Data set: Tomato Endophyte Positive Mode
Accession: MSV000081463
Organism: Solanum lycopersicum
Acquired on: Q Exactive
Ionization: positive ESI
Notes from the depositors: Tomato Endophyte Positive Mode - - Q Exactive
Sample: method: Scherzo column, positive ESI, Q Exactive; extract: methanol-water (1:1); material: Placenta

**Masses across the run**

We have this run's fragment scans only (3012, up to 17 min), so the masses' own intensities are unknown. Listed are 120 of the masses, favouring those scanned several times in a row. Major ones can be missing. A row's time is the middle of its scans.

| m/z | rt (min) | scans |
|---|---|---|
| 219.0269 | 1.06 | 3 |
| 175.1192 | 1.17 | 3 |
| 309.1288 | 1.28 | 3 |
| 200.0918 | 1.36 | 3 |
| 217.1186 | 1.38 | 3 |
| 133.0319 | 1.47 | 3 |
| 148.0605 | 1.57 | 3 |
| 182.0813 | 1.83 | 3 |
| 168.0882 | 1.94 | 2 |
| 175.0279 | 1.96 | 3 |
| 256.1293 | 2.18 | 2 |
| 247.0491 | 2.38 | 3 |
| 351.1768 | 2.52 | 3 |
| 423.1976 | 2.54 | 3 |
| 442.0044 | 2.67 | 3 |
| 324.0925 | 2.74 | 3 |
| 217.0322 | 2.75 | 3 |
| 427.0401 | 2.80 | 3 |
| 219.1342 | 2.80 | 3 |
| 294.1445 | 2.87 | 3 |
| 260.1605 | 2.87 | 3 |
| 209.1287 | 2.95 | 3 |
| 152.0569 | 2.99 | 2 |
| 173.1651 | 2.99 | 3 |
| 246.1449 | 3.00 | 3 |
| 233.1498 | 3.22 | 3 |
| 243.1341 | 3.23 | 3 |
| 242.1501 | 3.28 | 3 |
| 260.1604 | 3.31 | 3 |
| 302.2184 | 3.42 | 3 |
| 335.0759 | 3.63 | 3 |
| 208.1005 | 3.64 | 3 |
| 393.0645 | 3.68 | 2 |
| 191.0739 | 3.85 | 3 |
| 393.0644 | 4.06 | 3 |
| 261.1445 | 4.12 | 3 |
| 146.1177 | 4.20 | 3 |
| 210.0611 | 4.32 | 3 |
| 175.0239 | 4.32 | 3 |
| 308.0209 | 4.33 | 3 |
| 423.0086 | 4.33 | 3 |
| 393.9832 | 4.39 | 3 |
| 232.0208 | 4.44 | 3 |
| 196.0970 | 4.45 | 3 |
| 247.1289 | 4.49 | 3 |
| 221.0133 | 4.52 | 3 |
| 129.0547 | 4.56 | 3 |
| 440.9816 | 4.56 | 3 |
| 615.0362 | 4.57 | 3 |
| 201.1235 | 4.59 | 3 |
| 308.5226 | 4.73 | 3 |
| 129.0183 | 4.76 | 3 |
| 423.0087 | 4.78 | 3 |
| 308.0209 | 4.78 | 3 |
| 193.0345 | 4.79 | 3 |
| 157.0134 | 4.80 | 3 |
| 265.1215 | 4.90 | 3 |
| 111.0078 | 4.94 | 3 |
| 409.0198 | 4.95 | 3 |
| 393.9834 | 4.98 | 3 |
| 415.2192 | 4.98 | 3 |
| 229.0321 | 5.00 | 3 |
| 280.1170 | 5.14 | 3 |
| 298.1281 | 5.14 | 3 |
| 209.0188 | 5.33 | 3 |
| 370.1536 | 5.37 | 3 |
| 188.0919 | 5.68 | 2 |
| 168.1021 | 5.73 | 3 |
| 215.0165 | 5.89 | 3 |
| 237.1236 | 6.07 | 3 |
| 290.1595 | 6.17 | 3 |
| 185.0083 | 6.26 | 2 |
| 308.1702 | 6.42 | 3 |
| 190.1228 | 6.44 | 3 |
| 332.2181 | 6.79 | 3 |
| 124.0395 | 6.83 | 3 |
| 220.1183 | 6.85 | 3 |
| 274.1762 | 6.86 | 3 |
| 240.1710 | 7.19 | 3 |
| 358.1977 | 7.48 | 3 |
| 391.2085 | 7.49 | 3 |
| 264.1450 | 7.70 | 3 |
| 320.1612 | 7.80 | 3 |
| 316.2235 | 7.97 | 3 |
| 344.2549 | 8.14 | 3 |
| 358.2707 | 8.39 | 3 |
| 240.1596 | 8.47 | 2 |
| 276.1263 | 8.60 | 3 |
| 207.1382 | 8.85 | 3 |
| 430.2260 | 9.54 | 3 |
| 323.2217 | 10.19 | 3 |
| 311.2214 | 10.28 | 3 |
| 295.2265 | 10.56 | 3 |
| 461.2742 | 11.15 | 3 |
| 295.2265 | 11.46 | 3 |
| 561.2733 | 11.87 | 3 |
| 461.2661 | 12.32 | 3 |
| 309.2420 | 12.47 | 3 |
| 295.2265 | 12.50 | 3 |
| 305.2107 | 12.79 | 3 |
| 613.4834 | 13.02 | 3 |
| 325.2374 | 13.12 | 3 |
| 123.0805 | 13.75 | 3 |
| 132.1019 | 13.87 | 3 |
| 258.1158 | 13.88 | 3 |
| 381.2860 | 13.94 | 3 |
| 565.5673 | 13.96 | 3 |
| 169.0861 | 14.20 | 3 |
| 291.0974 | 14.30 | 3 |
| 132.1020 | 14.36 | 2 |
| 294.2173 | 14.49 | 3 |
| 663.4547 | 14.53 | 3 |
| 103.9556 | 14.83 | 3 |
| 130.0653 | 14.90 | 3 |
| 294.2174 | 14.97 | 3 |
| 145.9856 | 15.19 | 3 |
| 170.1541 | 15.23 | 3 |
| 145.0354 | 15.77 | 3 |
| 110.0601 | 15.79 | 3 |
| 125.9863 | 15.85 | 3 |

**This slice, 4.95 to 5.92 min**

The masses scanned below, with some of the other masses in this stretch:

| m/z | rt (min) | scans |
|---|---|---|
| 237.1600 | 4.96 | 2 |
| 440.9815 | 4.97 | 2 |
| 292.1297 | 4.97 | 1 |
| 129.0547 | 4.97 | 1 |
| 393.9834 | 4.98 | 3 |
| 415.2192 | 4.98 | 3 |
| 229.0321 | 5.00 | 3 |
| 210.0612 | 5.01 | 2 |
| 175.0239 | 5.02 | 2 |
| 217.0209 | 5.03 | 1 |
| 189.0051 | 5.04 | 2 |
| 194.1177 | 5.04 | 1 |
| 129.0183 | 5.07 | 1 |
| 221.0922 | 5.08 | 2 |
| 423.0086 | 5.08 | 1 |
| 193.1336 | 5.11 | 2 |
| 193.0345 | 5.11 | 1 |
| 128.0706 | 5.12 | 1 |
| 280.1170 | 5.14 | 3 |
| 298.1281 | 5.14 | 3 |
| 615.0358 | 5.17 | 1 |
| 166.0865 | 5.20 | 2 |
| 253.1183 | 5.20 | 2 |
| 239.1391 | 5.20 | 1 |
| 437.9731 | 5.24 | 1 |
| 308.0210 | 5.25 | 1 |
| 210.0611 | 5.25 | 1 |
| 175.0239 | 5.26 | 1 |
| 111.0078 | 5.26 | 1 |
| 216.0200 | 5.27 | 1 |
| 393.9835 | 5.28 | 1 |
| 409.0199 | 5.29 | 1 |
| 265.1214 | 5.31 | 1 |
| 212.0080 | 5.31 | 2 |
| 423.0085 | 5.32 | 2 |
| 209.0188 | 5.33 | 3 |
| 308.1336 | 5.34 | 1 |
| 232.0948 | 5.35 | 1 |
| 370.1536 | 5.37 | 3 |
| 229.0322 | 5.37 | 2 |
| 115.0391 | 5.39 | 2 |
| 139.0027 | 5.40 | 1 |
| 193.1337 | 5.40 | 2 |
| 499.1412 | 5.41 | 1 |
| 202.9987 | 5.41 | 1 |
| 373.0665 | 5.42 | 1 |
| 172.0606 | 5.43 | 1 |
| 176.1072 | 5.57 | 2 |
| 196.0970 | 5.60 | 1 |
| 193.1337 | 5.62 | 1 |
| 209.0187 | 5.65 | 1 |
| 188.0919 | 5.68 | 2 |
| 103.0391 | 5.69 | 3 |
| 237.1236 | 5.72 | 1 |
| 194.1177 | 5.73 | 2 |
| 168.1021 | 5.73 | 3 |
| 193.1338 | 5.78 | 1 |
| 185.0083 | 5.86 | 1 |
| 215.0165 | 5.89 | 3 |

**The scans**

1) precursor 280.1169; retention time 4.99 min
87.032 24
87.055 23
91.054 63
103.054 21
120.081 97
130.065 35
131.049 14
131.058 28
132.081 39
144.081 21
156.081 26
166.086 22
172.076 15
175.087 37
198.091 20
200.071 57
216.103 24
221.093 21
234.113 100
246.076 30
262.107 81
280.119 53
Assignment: Best ion formula, uncertain: C14H18NO5+.
Peak assignments: 280.119 = C14H18NO5+ precursor; 262.107 = C14H16NO4+ loss of H2O; 246.076 = C13H12NO4+; 234.113 = C13H16NO3+ loss of CH2O2; 216.103 = C13H14NO2+ loss of CH2O2 + H2O; 200.071 = C12H10NO2+; 198.091 = C13H12NO+; 172.076 = C11H10NO+; 166.086 = C9H12NO2+; 156.081 = C11H10N+; 144.081 = C10H10N+; 132.081 = C9H10N+; 131.049 = C9H7O+; 130.065 = C9H8N+; 120.081 = C8H10N+; 103.054 = C8H7+; 91.054 = C7H7+
Ranked candidates for C14H19NO6 [M+H-H2O]+: O=C(O)C(Cc1ccccc1)NCC(=O)C(O)C(O)CO: 0.27; O=C(O)C(Cc1ccccc1)NCC1(O)OCC(O)C1O: 0.09; something else: 0.64

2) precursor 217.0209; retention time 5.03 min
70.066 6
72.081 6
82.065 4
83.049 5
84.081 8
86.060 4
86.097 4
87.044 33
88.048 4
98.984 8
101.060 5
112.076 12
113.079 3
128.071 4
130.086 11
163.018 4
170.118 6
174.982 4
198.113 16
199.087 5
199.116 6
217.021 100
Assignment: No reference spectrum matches. No formula scored well.

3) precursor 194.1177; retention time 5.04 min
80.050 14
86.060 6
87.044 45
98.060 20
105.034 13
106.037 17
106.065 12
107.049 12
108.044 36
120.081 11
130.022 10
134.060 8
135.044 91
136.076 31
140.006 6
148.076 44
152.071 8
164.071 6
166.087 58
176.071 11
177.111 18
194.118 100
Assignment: Ion C11H16NO2+, likely [M+H]+ of C11H15NO2; structure open.
Peak assignments: 194.118 = C11H16NO2+ precursor; 166.087 = C9H12NO2+ loss of C2H4; 164.071 = C9H10NO2+ loss of C2H6; 152.071 = C8H10NO2+ loss of C3H6; 148.076 = C9H10NO+ loss of C2H6O; 136.076 = C8H10NO+ loss of C3H6O; 135.044 = C8H7O2+ loss of C3H9N; 134.060 = C8H8NO+ loss of C3H8O; 120.081 = C8H10N+ loss of C3H6O2; 108.044 = C6H6NO+ loss of C5H10O; 107.049 = C7H7O+ loss of C4H9NO; 106.065 = C7H8N+ loss of C4H8O2; 105.034 = C7H5O+ loss of C4H11NO; 98.060 = C5H8NO+ loss of C6H8O; 87.044 = C4H7O2+; 86.060 = C4H8NO+; 80.050 = C5H6N+
Ranked candidates: isoproterenol, CC(C)NCC(O)c1ccc(O)c(O)c1 as [M+H-H2O]+: 0.05; 2-phenyl-2-(propylamino)acetic acid, CCCNC(C(=O)O)c1ccccc1 as [M+H]+: 0.05; 2-phenyl-2-(propan-2-ylamino)acetic acid, CC(C)NC(C(=O)O)c1ccccc1 as [M+H]+: 0.03; something else: 0.87

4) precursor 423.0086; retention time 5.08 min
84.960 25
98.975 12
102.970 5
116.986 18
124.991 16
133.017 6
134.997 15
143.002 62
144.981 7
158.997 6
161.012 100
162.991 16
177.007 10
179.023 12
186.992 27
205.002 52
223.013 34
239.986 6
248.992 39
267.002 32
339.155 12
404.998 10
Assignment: Reads as metal adduct ion.

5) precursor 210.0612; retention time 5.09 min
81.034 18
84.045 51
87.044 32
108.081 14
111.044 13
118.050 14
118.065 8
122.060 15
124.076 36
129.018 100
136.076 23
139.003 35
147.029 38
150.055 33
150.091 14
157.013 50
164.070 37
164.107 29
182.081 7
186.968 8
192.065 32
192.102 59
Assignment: Composition C6H12NO7+; not identified further.
Peak assignments: 157.013 = C6H5O5+ loss of 2 H2O + NH3; 147.029 = C5H7O5+ loss of CH5NO2; 129.018 = C5H5O4+; 87.044 = C4H7O2+; 81.034 = C5H5O+

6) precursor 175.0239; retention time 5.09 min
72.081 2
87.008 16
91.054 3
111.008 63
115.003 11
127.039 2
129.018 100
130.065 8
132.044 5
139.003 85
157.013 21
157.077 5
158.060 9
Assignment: Composition C6H7O6+; not identified further.
Peak assignments: 157.013 = C6H5O5+ loss of H2O; 129.018 = C5H5O4+ loss of CH2O2; 115.003 = C4H3O4+ loss of C2H4O2; 111.008 = C5H3O3+ loss of CH2O2 + H2O; 87.008 = C3H3O3+ loss of C3H4O3

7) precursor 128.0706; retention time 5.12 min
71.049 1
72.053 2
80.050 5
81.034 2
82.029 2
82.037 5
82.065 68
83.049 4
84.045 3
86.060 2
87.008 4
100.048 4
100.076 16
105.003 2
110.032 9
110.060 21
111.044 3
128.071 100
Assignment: Composition C6H10NO2+; not identified further.
Peak assignments: 128.071 = C6H10NO2+ precursor; 111.044 = C6H7O2+ loss of NH3; 110.060 = C6H8NO+ loss of H2O; 100.076 = C5H10NO+ loss of CO; 84.045 = C4H6NO+ loss of C2H4O; 83.049 = C5H7O+ loss of CH3NO; 82.065 = C5H8N+ loss of CH2O2; 80.050 = C5H6N+ loss of CH4O2

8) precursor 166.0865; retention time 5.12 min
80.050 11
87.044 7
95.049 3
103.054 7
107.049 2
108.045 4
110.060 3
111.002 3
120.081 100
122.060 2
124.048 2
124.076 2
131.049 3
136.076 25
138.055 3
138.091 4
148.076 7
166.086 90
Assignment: Composition C9H12NO2+; not identified further.
Peak assignments: 166.086 = C9H12NO2+ precursor; 148.076 = C9H10NO+ loss of H2O; 136.076 = C8H10NO+ loss of CH2O; 120.081 = C8H10N+ loss of CH2O2; 108.045 = C6H6NO+ loss of C3H6O; 103.054 = C8H7+ loss of CH5NO2; 87.044 = C4H7O2+ loss of C5H5N; 80.050 = C5H6N+ loss of C4H6O2

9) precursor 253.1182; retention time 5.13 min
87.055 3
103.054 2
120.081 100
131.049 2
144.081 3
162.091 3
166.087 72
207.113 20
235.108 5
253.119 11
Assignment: Level 3: C12H16N2O4 | [M+H]+ | Ser-phe or isomer | NC(CO)C(=O)NC(Cc1ccccc1)C(=O)O. Belongs to Organic acids and derivatives / Carboxylic acids and derivatives.
Peak assignments: 253.119 = C12H17N2O4+ precursor; 235.108 = C12H15N2O3+ loss of H2O; 207.113 = C11H15N2O2+ loss of CH2O2; 166.087 = C9H12NO2+ loss of C3H5NO2; 162.091 = C10H12NO+ loss of C2H5NO3; 144.081 = C10H10N+; 131.049 = C9H7O+; 120.081 = C8H10N+; 87.055 = C3H7N2O+

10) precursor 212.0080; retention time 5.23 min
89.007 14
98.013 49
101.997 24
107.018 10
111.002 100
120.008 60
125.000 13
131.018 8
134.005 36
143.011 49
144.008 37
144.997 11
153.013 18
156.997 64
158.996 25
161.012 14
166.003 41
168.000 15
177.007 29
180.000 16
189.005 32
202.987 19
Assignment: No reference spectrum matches. No formula scored well. Neutral losses: CH2O2 to 166.003.

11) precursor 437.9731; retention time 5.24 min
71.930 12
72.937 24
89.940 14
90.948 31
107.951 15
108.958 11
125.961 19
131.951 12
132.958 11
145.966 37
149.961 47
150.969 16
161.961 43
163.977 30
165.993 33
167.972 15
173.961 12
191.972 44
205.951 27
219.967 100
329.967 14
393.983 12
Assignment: Reads as inorganic or metal-containing ion.

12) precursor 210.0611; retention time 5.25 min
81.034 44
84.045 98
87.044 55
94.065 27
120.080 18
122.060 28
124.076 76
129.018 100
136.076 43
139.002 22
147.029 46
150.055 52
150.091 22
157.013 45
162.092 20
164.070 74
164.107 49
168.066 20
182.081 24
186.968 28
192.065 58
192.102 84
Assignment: Composition C6H12NO7+; not identified further.

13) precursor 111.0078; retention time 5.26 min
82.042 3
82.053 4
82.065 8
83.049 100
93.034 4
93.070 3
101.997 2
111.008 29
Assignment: Composition C5H3O3+; not identified further. May be an in-source fragment.

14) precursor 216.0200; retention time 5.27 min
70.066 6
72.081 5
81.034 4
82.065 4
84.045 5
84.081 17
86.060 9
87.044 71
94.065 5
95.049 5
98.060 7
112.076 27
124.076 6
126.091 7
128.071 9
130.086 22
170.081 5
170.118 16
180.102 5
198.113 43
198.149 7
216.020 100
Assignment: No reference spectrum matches. No formula scored well.

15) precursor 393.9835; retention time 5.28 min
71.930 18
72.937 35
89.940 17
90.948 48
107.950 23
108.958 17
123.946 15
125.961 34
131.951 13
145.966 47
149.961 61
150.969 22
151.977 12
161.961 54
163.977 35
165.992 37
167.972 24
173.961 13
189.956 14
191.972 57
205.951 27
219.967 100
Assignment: Reads as inorganic or metal-containing ion.

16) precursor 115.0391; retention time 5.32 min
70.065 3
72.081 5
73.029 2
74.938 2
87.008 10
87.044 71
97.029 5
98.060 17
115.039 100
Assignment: Ion C5H7O3+, likely [M+H]+ of C5H6O3; structure open.
Peak assignments: 115.039 = C5H7O3+ precursor; 97.029 = C5H5O2+ loss of H2O; 87.044 = C4H7O2+ loss of CO; 87.008 = C3H3O3+ loss of C2H4
Ranked candidates for C5H6O3 [M+H]+: 2,3-dihydro-1,4-dioxepin-5-one, O=C1C=COCCO1: 0.10; 2H-pyran-4,5-diol, OC1=CCOC=C1O: 0.03; something else: 0.87

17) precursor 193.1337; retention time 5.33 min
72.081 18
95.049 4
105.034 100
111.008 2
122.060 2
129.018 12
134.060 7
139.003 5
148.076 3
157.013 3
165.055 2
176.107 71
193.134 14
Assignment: Likely Aminobutyl benzamide, NCCCCNC(=O)c1ccccc1 (C11H16N2O, [M+H]+). Class: Benzene and substituted derivatives.
Peak assignments: 193.134 = C11H17N2O+ precursor; 176.107 = C11H14NO+ loss of NH3; 134.060 = C8H8NO+ loss of C3H9N; 105.034 = C7H5O+ benzoyl; 72.081 = C4H10N+
Ranked candidates for C11H16N2O [M+H]+: Aminobutyl benzamide, NCCCCNC(=O)c1ccccc1: 0.75; something else: 0.25

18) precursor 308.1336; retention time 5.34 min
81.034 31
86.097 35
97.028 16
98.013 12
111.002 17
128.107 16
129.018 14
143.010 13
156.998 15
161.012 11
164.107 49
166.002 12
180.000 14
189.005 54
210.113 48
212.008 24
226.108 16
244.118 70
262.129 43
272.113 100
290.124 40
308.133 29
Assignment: Ion C12H22NO8+, likely [M+H]+ of C12H21NO8; structure open. Class: Carboxylic acids and derivatives.
Peak assignments: 308.133 = C12H22NO8+ precursor; 290.124 = C12H20NO7+ loss of H2O; 272.113 = C12H18NO6+ loss of 2 H2O; 262.129 = C11H20NO6+ loss of CH2O2; 244.118 = C11H18NO5+ loss of CH2O2 + H2O; 226.108 = C11H16NO4+; 210.113 = C11H16NO3+; 164.107 = C10H14NO+; 129.018 = C5H5O4+; 128.107 = C7H14NO+; 97.028 = C5H5O2+; 86.097 = C5H12N+; 81.034 = C5H5O+
Ranked candidates for C12H21NO8 [M+H]+: CC(C)CC(NC(=O)C(O)C(O)C(O)C(O)C=O)C(=O)O (in silico): 0.11; CC(C)CC(NC(=O)C1OC(O)C(O)C(O)C1O)C(=O)O (in silico): 0.05; something else: 0.84

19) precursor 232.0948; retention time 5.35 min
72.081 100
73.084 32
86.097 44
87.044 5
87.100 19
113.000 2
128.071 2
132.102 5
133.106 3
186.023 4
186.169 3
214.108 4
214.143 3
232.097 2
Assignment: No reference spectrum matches. No formula scored well. Fragments with one fitting formula: 86.097 C5H12N+, 72.081 C4H10N+. Often a marker: 86.097 (leucine or isoleucine immonium); isomers are possible.

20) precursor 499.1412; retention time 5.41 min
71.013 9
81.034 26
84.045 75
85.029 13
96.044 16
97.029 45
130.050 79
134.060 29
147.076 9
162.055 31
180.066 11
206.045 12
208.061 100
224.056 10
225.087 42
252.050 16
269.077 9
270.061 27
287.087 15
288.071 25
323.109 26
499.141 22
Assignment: Ion C17H27N2O15+, likely [M+H]+ of C17H26N2O15; structure open.
Peak assignments: 499.141 = C17H27N2O15+ precursor; 323.109 = C11H19N2O9+; 288.071 = C11H14NO8+; 287.087 = C11H15N2O7+; 270.061 = C11H12NO7+; 269.077 = C11H13N2O6+; 252.050 = C11H10NO6+; 225.087 = C10H13N2O4+; 224.056 = C10H10NO5+; 208.061 = C10H10NO4+; 206.045 = C10H8NO4+; 180.066 = C9H10NO3+; 162.055 = C9H8NO2+; 147.076 = C5H11N2O3+; 134.060 = C8H8NO+; 130.050 = C5H8NO3+; 97.029 = C5H5O2+; 96.044 = C5H6NO+; 85.029 = C4H5O2+; 84.045 = C4H6NO+; 81.034 = C5H5O+; 71.013 = C3H3O2+

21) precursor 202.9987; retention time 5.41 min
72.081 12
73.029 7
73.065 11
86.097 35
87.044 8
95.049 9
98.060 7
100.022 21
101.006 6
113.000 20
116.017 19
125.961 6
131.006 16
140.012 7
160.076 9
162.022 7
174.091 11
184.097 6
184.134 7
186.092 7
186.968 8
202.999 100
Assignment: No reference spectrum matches. No formula scored well.

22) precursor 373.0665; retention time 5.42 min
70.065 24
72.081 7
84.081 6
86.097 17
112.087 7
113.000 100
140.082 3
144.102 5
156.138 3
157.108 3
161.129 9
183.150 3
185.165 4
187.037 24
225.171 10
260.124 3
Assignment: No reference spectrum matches. No formula scored well. Fragments with one fitting formula: 161.129 C7H17N2O2+, 144.102 C7H14NO2+, 86.097 C5H12N+, 84.081 C5H10N+, 72.081 C4H10N+, 70.065 C4H8N+. Often a marker: 86.097 (leucine or isoleucine immonium), 70.065 (proline immonium); isomers are possible.

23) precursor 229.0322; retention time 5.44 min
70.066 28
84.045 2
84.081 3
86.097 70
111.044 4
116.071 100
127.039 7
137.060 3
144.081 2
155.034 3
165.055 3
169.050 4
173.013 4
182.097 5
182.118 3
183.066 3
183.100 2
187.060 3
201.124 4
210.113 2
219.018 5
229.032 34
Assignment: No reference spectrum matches. No formula scored well. Fragments with one fitting formula: 127.039 C6H7O3+.

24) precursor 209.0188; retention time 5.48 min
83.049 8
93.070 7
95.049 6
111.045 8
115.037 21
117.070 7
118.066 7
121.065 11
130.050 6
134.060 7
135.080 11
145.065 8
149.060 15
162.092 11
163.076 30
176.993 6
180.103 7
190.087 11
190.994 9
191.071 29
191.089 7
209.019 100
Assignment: Composition C4H11NaO6P+; not identified further. A better scan would help confirm this.

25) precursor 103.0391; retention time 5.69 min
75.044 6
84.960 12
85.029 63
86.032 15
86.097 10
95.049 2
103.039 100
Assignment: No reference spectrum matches. No formula scored well. Neutral losses: H2O to 85.029, CO to 75.044. Fragments with one fitting formula: 85.029 C4H5O2+, 75.044 C3H7O2+.

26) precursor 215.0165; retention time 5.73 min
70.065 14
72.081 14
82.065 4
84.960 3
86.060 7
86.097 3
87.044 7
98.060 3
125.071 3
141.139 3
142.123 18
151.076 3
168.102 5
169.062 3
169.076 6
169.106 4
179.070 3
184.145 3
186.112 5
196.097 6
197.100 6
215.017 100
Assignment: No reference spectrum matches. No formula scored well. Fragments with one fitting formula: 87.044 C4H7O2+.

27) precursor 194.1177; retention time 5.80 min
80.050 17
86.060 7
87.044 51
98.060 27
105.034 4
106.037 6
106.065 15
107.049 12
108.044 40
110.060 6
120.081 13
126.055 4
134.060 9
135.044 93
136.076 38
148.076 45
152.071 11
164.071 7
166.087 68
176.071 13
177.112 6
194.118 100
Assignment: Ion C11H16NO2+, likely [M+H]+ of C11H15NO2; structure open.
Peak assignments: 194.118 = C11H16NO2+ precursor; 166.087 = C9H12NO2+ loss of C2H4; 164.071 = C9H10NO2+ loss of C2H6; 152.071 = C8H10NO2+ loss of C3H6; 148.076 = C9H10NO+ loss of C2H6O; 136.076 = C8H10NO+ loss of C3H6O; 135.044 = C8H7O2+ loss of C3H9N; 134.060 = C8H8NO+ loss of C3H8O; 126.055 = C6H8NO2+ loss of C5H8; 120.081 = C8H10N+ loss of C3H6O2; 110.060 = C6H8NO+ loss of C5H8O; 108.044 = C6H6NO+ loss of C5H10O; 107.049 = C7H7O+ loss of C4H9NO; 106.065 = C7H8N+ loss of C4H8O2; 105.034 = C7H5O+ loss of C4H11NO; 98.060 = C5H8NO+ loss of C6H8O; 87.044 = C4H7O2+; 86.060 = C4H8NO+; 80.050 = C5H6N+
Ranked candidates: isoproterenol, CC(C)NCC(O)c1ccc(O)c(O)c1 as [M+H-H2O]+: 0.05; 2-phenyl-2-(propylamino)acetic acid, CCCNC(C(=O)O)c1ccccc1 as [M+H]+: 0.05; 2-phenyl-2-(propan-2-ylamino)acetic acid, CC(C)NC(C(=O)O)c1ccccc1 as [M+H]+: 0.03; something else: 0.87

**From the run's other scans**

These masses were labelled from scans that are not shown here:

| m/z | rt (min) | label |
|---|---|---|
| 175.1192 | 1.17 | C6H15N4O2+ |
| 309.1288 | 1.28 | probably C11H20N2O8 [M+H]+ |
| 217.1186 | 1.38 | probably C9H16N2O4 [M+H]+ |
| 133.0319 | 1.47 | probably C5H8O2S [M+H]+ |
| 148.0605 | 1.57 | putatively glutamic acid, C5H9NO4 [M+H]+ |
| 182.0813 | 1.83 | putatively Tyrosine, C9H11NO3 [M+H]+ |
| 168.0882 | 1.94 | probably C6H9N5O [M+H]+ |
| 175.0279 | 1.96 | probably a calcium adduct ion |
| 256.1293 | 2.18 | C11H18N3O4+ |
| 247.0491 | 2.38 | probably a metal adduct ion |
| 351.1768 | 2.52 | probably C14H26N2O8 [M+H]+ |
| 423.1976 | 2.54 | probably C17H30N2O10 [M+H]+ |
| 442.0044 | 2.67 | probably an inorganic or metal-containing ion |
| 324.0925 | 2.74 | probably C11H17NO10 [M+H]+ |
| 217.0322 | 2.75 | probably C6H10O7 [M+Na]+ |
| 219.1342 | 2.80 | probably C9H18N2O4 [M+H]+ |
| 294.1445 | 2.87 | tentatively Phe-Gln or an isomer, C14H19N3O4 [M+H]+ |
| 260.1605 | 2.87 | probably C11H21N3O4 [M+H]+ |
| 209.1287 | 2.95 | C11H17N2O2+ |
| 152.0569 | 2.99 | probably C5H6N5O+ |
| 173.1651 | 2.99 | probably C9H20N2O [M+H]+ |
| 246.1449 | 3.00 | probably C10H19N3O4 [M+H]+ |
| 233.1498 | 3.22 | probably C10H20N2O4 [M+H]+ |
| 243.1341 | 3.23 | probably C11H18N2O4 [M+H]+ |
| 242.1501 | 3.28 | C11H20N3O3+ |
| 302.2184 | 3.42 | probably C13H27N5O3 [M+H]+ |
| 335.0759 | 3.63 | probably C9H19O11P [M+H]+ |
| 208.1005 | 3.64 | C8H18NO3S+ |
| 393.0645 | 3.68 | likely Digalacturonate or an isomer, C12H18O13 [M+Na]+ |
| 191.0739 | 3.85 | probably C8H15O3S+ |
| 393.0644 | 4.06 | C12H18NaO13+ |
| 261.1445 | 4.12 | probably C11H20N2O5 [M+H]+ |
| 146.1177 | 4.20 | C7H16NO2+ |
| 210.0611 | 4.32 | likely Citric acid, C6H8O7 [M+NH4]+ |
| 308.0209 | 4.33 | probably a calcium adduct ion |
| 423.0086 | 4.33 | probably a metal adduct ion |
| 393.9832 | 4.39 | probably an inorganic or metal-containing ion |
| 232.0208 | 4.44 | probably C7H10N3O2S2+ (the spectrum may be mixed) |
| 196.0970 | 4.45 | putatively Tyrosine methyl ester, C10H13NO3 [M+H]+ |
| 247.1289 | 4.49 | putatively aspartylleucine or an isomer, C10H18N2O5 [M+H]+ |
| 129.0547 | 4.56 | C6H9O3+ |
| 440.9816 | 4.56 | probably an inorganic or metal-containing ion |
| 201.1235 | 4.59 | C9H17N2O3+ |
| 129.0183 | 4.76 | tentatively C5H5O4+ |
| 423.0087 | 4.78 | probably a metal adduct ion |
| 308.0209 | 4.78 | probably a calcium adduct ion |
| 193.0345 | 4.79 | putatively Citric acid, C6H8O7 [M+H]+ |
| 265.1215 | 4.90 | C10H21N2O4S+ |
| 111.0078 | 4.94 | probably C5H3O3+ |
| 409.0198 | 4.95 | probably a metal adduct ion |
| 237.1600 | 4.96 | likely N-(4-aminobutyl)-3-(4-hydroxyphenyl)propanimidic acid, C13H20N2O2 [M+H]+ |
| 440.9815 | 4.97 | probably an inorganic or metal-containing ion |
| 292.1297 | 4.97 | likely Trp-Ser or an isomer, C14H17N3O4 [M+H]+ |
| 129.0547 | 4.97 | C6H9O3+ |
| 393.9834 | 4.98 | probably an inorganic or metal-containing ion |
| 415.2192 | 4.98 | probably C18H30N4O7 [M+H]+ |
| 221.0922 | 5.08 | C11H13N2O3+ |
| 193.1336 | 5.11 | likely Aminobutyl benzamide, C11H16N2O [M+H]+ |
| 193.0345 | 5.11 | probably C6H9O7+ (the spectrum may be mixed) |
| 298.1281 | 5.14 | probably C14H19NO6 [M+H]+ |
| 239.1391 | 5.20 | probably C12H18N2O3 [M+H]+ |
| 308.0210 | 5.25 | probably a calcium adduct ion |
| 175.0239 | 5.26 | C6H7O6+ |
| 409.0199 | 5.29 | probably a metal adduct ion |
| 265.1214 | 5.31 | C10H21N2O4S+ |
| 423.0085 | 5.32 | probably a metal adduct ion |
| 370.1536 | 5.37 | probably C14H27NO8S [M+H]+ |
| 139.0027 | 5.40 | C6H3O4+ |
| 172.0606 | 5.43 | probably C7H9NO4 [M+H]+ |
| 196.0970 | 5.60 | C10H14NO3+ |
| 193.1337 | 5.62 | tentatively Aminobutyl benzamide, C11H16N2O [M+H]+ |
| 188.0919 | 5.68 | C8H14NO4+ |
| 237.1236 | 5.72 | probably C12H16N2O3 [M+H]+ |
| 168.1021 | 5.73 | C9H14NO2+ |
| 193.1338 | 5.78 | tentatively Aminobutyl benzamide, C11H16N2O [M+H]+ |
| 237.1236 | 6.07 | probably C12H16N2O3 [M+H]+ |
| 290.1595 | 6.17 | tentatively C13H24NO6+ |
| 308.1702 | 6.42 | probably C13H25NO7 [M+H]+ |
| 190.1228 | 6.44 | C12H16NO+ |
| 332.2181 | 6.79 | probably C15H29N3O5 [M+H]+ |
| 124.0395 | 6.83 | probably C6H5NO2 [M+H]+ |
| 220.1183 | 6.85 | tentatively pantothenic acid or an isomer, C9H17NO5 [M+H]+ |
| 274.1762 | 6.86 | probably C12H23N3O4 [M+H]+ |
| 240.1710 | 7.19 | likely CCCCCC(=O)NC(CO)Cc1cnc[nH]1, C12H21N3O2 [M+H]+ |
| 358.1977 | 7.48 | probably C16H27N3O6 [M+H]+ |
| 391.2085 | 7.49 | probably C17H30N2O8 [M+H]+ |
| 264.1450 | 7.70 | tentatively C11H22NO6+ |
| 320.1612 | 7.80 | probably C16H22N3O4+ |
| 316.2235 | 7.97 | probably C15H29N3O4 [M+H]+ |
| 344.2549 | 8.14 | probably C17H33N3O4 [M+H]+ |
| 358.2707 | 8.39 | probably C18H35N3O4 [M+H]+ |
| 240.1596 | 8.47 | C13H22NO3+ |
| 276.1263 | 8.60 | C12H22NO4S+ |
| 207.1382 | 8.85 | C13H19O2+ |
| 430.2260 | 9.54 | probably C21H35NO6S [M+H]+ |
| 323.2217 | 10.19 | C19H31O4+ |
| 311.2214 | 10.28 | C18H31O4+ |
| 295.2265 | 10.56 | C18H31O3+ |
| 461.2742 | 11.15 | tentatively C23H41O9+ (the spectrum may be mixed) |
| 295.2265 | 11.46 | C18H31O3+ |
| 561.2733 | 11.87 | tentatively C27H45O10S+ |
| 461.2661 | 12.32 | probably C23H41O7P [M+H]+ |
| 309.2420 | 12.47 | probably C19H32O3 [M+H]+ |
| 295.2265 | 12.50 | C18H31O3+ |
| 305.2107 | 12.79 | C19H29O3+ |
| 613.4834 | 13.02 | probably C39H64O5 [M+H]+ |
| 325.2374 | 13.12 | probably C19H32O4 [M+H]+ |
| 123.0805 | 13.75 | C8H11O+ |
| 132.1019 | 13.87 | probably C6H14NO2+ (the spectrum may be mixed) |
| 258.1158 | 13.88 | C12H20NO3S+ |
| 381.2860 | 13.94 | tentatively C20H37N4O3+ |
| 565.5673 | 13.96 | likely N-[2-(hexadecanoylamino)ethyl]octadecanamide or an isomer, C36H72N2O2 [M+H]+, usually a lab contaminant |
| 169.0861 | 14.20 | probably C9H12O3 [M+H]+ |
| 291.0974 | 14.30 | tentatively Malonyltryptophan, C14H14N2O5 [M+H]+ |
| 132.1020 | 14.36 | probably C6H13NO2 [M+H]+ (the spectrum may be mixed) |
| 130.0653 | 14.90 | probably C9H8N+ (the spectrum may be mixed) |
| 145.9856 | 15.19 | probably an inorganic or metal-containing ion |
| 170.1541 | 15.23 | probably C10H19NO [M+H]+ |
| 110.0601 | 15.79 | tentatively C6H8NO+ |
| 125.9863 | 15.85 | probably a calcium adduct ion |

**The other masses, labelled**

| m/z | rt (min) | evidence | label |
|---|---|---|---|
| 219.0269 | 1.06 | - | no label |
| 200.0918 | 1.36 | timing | probably [M+H-NH3]+ of the molecule that gives 217.1186 (C9H16N2O4) |
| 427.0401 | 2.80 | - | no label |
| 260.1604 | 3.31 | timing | probably [M+NH4]+ of the molecule that gives 243.1341 (C11H18N2O4) |
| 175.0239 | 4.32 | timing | probably [M+H-H2O]+ of the molecule that gives 210.0611 (likely Citric acid) |
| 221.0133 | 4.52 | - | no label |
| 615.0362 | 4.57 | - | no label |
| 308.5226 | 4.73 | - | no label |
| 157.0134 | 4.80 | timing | probably [M+H-2H2O]+ of the molecule that gives 193.0345 (putatively Citric acid) |
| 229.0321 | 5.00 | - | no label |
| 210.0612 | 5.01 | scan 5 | C6H12NO7+ |
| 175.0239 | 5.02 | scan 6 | C6H7O6+ |
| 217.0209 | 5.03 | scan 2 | no label |
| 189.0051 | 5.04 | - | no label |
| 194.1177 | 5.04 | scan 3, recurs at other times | probably C11H15NO2 [M+H]+ (perhaps background, or a peak's tail) |
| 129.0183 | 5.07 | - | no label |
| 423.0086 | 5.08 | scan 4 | probably a metal adduct ion |
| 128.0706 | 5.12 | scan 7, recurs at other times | C6H10NO2+ (perhaps background, or a peak's tail) |
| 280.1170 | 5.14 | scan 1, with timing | probably [M+H-H2O]+ of the molecule that gives 298.1281 (C14H19NO6) |
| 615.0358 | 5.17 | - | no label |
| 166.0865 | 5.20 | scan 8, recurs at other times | C9H12NO2+ (perhaps background, or a peak's tail) |
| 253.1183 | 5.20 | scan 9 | tentatively Ser-phe or an isomer, C12H16N2O4 [M+H]+ |
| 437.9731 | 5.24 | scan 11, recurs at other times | probably an inorganic or metal-containing ion (perhaps background, or a peak's tail) |
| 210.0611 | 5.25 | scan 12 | probably C6H12NO7+ |
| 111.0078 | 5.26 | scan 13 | probably C5H3O3+ |
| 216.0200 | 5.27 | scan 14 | no label |
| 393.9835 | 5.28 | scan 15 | probably an inorganic or metal-containing ion |
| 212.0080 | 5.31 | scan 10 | no label |
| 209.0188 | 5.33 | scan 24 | probably C4H11NaO6P+ |
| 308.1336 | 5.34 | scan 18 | probably C12H21NO8 [M+H]+ |
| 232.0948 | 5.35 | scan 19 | no label |
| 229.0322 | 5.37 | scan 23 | no label |
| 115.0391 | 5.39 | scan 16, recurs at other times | probably C5H6O3 [M+H]+ (perhaps background, or a peak's tail) |
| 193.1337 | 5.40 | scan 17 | likely Aminobutyl benzamide, C11H16N2O [M+H]+ |
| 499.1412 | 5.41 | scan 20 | probably C17H26N2O15 [M+H]+ |
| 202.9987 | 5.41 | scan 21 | no label |
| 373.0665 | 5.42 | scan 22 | no label |
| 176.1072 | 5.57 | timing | probably [M+H-NH3]+ of the molecule that gives 193.1337 (tentatively Aminobutyl benzamide) |
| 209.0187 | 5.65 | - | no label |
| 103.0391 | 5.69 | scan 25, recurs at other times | no label (perhaps background, or a peak's tail) |
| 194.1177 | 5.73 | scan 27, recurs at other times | probably C11H15NO2 [M+H]+ (perhaps background, or a peak's tail) |
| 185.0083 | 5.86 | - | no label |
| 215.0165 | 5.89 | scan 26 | no label |
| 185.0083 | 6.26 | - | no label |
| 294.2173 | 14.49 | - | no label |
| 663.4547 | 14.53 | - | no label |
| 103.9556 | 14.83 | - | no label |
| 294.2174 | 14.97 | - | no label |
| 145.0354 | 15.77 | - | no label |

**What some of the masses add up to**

- At 1.38 min, 2 masses probably come from one molecule, C9H16N2O4: 217.1186 [M+H]+ and 200.0918 [M+H-NH3]+.
- At 3.23 min, 2 masses probably come from one molecule, C11H18N2O4: 243.1341 [M+H]+ and 260.1604 [M+NH4]+.
- At 4.32 min, 2 masses probably come from one molecule, likely Citric acid (C6H8O7): 210.0611 [M+NH4]+ and 175.0239 [M+H-H2O]+.
- At 4.79 min, 2 masses probably come from one molecule, putatively Citric acid (C6H8O7): 193.0345 [M+H]+ and 157.0134 [M+H-2H2O]+.
- At 5.14 min, 2 masses probably come from one molecule, C14H19NO6: 298.1281 [M+H]+ and 280.1170 [M+H-H2O]+.
- At 5.62 min, 2 masses probably come from one molecule, tentatively Aminobutyl benzamide (C11H16N2O): 193.1337 [M+H]+ and 176.1072 [M+H-NH3]+.